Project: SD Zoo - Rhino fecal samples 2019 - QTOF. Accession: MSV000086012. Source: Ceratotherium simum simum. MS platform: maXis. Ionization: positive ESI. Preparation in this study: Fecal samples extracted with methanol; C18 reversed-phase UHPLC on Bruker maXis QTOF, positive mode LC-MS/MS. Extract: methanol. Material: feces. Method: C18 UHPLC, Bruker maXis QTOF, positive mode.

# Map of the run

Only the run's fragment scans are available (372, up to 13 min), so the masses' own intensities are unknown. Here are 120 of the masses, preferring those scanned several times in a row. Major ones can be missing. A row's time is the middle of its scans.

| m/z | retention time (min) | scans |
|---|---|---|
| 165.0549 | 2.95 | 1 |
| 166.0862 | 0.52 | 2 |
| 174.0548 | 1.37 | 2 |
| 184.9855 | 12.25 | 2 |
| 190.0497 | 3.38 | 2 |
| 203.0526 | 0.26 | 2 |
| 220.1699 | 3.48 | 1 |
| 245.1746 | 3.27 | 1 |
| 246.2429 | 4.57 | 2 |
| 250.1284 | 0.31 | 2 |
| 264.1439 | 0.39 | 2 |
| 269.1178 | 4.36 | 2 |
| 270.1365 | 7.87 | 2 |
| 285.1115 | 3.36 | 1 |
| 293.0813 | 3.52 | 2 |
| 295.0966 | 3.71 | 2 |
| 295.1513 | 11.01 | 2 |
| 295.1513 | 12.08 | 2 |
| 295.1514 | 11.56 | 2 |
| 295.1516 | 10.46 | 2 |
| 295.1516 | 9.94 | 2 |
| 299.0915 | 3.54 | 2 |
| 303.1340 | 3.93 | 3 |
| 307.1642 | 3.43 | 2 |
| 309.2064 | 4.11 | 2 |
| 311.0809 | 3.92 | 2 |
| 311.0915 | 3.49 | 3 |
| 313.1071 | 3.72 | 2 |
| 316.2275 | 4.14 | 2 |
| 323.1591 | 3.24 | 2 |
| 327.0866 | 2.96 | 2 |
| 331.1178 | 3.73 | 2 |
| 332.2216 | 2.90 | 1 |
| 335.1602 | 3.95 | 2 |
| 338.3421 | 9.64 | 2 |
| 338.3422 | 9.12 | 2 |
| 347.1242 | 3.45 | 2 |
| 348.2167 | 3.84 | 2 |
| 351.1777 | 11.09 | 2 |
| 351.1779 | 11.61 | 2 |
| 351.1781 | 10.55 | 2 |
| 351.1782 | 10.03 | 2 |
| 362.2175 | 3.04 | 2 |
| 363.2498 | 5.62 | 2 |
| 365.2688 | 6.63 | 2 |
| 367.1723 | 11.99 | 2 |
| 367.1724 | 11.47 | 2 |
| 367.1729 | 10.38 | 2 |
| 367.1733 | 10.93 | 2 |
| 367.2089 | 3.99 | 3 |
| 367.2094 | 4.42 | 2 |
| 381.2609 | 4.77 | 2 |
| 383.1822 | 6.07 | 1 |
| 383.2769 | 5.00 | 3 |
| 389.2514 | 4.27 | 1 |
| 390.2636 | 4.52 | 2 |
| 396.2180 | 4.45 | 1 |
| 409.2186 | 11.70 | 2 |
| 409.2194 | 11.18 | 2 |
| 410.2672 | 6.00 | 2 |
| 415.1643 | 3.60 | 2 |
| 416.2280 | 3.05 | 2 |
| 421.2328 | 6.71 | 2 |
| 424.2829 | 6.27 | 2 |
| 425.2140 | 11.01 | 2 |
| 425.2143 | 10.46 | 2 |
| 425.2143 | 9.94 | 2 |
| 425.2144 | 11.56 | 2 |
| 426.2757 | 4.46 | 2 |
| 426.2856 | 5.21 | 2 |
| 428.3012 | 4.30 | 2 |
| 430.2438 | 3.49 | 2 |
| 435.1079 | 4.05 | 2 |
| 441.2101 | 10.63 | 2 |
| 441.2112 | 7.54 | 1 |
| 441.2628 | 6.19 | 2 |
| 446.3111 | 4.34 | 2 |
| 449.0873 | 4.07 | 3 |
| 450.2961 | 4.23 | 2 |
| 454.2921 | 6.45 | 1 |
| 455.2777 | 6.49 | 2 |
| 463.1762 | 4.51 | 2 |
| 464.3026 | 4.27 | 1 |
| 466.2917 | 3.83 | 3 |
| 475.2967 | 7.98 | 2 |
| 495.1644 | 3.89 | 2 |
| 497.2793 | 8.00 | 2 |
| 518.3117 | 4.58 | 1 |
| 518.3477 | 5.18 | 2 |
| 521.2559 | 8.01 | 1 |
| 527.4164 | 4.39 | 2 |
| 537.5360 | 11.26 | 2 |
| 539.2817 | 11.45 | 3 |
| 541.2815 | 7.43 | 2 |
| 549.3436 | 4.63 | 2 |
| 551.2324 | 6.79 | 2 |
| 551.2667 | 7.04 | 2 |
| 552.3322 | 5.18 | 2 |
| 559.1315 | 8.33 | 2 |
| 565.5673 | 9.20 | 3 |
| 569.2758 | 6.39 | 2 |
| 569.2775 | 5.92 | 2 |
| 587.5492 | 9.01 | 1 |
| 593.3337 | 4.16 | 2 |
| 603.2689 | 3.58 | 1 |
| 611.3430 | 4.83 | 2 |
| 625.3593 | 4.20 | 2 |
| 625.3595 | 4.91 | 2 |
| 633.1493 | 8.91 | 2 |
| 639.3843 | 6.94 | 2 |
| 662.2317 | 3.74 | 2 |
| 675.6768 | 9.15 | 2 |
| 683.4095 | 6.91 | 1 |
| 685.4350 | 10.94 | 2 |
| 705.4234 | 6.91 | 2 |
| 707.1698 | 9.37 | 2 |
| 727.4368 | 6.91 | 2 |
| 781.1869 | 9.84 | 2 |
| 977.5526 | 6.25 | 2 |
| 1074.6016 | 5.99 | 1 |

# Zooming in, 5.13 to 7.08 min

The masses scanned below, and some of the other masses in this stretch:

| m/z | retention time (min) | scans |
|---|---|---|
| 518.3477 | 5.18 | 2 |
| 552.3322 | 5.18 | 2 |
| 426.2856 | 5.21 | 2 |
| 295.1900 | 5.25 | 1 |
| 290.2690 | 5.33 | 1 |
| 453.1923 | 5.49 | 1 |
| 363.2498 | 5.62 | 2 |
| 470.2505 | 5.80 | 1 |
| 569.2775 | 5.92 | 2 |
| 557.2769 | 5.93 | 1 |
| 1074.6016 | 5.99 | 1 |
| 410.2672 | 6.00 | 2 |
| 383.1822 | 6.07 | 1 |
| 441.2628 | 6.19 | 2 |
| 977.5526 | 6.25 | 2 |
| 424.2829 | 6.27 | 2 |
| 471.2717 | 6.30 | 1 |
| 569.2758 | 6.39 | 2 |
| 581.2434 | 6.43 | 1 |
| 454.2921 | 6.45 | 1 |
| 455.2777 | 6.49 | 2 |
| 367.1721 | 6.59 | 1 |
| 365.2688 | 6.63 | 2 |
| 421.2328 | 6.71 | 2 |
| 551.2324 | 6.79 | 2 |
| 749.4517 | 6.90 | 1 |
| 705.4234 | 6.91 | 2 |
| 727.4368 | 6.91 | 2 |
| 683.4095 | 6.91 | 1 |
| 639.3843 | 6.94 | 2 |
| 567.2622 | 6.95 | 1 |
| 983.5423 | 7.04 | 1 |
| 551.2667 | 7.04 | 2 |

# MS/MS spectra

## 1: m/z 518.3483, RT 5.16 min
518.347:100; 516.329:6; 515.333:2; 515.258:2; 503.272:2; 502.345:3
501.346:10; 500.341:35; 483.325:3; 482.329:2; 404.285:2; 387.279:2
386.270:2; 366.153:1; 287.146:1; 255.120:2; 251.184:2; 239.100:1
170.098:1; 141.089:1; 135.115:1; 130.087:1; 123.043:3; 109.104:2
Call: Ion formula probably C30H48NO6+. A better scan would help confirm this.

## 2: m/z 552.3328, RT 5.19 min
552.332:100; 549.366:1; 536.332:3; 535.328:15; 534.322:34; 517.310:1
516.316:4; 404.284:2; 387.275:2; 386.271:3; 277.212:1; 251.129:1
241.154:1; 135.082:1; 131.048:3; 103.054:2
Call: Losses from the precursor: H2O to 534.322. Ion formula probably C33H46NO6+. A better scan would help confirm this. Estimated probability 0.78.

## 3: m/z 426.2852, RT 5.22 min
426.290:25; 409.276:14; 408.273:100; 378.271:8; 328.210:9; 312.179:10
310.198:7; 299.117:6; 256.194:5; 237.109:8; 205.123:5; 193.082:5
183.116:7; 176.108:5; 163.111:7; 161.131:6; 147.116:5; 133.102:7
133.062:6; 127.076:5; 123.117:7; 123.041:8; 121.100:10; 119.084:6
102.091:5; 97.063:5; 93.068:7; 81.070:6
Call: Losses from the precursor: H2O to 408.273. Ion formula probably C23H40NO6+. Estimated probability 0.81.

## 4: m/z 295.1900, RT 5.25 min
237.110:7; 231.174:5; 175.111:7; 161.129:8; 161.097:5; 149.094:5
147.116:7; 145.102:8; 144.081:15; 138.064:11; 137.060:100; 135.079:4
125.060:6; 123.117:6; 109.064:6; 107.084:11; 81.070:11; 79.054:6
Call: Ion C17H27O4+, likely [M+H]+ of C17H26O4; structure open. Estimated probability 0.82.

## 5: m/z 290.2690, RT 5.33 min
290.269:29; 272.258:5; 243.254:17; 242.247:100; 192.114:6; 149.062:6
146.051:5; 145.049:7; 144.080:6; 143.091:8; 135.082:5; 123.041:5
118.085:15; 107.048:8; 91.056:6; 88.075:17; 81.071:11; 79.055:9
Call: Ion formula C16H36NO3+; adduct and structure open. A better scan would help confirm this. Estimated probability 0.92.

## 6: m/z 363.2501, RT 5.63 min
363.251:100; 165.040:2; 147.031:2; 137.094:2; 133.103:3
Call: Ion formula probably C20H36NaO4+. A better scan would help confirm this.

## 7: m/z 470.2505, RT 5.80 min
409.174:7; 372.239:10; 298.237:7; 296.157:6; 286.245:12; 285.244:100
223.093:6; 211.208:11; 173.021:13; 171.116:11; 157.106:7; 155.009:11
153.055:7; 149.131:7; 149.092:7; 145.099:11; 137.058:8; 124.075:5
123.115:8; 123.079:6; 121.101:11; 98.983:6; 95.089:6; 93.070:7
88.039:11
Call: Ion formula probably C20H41NO9P+. A better scan would help confirm this.

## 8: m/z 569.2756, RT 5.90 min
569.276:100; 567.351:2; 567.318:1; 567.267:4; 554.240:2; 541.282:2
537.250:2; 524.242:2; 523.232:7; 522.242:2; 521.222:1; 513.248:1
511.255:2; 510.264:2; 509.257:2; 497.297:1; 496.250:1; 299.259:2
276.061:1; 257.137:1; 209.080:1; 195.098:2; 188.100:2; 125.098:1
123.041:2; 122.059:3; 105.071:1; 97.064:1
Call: Losses from the precursor: CH4O to 537.250, C2H6O to 523.232.

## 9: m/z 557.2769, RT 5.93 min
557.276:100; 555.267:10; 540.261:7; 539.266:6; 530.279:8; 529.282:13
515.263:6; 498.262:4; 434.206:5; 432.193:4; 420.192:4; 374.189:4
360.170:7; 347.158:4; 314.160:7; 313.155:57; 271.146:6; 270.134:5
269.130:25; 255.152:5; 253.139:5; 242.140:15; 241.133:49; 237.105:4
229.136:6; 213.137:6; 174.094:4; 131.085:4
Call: Losses from the precursor: H2O to 539.266, CO to 529.282. Ion C32H37N4O5+, likely [M+H]+ of C32H36N4O5; structure open. A better scan would help confirm this. Estimated probability 0.73.

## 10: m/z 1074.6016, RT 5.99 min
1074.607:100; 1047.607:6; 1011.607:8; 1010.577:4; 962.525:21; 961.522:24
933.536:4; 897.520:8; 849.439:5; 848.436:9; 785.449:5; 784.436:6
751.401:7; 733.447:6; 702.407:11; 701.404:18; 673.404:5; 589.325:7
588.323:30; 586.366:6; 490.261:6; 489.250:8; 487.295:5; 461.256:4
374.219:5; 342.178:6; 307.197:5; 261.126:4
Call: Ion C56H84N9O10S+, likely [M+H]+ of C56H83N9O10S; structure open. Estimated probability 0.92. Likely class: Carboxylic acids and derivatives.
Candidates for C56H83N9O10S [M+H]+, with the chance of each:
  CCC(C)C1N=C(O)C(CC(C)C)N=C(O)C(CC[S+](C)[O-])N=C(O)C(C(C)CC)N=C(O)C(C(C)C)N=C(O)C(Cc2ccccc2)N=C(O)C(Cc2ccccc2)N=C(O)C2CCCN2C(=O)C2CCCN2C1=O: 49%
  Cyclolinopeptide C, CCC(C)C1NC(=O)C(CC[S+](C)[O-])NC(=O)C(C(C)CC)NC(=O)C(C(C)C)NC(=O)C(Cc2ccccc2)NC(=O)C(Cc2ccccc2)NC(=O)C2CCCN2C(=O)C2CCCN2C(=O)C(C(C)CC)NC1=O: 18%
  something else: 33%

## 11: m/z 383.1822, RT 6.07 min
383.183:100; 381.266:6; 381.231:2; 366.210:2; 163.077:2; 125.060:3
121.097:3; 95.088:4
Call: Ion formula probably C21H28NaO5+. A better scan would help confirm this.

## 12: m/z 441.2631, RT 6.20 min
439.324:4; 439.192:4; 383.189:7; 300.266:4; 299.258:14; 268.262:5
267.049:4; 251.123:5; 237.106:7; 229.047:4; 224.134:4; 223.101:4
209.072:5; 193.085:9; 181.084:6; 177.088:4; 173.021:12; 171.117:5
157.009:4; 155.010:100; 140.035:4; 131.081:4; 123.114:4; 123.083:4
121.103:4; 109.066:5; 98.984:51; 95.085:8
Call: Ion formula probably C20H42O8P+. Estimated probability 0.57.

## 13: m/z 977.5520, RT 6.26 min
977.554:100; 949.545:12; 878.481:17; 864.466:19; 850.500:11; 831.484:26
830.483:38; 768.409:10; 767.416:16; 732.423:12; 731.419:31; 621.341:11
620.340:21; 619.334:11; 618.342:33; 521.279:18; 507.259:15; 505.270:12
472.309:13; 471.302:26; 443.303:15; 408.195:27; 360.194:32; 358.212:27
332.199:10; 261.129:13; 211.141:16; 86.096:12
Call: [M+H]+ of C51H76N8O9S; a weak lead is Cyclolinopeptide E, CCC(C)C1NC(=O)C(Cc2ccccc2)NC(=O)C(C(C)CC)NC(=O)C2CCCN2C(=O)C(Cc2ccccc2)NC(=O)C(C(C)C)NC(=O)C(C(C)CC)NC(=O)C(CC[S+](C)[O-])NC1=O or something close to it. Estimated probability 0.52. Likely class: Carboxylic acids and derivatives. A better scan would help confirm this.

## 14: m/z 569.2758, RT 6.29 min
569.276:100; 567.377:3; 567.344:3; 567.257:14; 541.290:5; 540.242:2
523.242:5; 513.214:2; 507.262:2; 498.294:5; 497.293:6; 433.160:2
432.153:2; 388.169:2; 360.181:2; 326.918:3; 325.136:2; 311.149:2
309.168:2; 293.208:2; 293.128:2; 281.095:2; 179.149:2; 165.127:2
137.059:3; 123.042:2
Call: Losses from the precursor: C4H8 to 513.214. Ion formula probably C33H37N4O5+. A better scan would help confirm this.

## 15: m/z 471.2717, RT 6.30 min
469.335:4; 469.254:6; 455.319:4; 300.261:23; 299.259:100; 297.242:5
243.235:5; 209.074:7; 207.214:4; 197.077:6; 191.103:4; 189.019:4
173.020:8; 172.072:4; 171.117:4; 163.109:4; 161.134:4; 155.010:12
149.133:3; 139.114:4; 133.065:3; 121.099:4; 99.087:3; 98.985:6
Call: Probably LPG 15:0, C21H43O9P, as [M+H]+. A better scan would help confirm this. Estimated probability 0.71.

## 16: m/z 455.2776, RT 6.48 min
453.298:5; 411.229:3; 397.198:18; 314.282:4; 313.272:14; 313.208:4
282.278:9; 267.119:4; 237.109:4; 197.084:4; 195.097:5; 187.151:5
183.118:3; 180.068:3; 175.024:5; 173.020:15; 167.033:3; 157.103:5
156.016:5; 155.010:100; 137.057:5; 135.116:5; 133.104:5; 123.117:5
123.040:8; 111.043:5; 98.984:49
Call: Ion formula probably C21H44O8P+. Estimated probability 0.73. Likely class: Glycerophospholipids. A better scan would help confirm this.

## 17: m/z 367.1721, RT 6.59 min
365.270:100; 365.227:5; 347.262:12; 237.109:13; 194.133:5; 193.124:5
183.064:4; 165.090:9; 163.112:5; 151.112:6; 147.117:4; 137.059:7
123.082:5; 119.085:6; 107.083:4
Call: Small ions: 151.112 C10H15O+, 119.085 C9H11+.

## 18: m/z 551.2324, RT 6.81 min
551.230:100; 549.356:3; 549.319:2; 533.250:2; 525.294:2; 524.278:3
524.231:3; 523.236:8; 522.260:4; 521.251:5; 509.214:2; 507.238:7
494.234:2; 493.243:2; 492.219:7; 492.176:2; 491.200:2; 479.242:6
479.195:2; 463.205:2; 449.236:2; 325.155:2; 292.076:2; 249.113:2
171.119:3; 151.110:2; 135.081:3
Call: Losses from the precursor: CO to 523.236. Small ions: 135.081 C9H11O+.

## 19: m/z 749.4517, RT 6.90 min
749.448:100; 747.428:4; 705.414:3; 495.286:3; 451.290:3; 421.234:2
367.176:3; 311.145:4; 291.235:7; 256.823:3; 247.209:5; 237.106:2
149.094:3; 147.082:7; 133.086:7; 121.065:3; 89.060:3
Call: Ion formula probably C34H69O17+. A better scan would help confirm this.

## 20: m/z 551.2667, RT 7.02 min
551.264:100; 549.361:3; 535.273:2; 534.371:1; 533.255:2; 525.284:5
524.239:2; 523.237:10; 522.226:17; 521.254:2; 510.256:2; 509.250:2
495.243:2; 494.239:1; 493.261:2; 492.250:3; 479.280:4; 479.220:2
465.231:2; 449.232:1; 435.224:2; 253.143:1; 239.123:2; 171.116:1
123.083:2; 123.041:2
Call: Losses from the precursor: H2O to 533.255, CH2O to 521.254. Ion formula probably C33H35N4O4+. A better scan would help confirm this.

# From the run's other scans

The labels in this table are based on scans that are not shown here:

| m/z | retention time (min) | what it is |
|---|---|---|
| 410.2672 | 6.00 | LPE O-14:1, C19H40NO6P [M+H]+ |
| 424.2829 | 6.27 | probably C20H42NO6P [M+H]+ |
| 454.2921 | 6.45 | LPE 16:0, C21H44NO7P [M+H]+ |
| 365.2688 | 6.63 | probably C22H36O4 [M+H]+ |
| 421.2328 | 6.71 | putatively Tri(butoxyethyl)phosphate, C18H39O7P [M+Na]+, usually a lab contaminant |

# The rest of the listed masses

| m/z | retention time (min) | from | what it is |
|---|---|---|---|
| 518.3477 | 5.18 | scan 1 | tentatively C30H48NO6+ |
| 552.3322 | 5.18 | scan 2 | tentatively C33H46NO6+ |
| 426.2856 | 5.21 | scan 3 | tentatively C23H40NO6+ |
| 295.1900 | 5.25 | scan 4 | probably C17H26O4 [M+H]+ |
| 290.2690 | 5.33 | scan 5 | probably C16H36NO3+ |
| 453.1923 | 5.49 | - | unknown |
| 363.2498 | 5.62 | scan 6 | tentatively C20H36NaO4+ |
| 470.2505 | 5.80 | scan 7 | tentatively C20H41NO9P+ |
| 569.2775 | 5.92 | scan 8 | unknown |
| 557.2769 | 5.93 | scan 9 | probably C32H36N4O5 [M+H]+ |
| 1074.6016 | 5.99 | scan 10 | probably C56H83N9O10S [M+H]+ |
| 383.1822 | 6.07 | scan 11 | tentatively C21H28NaO5+ |
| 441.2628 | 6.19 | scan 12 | tentatively C20H42O8P+ |
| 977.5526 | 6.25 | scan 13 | tentatively Cyclolinopeptide E or an isomer, C51H76N8O9S [M+H]+ |
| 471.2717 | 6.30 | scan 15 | likely LPG 15:0, C21H43O9P [M+H]+ |
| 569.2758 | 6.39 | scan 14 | tentatively C33H37N4O5+ |
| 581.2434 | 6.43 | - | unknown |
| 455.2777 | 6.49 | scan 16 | tentatively C21H44O8P+ |
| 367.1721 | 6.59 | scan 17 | unknown |
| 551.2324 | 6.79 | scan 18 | unknown |
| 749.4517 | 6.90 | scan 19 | tentatively C34H69O17+ |
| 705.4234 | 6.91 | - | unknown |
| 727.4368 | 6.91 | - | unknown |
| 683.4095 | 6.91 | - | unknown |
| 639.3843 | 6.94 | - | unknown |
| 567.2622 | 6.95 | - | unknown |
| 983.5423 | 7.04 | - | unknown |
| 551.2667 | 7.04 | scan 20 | tentatively C33H35N4O4+ |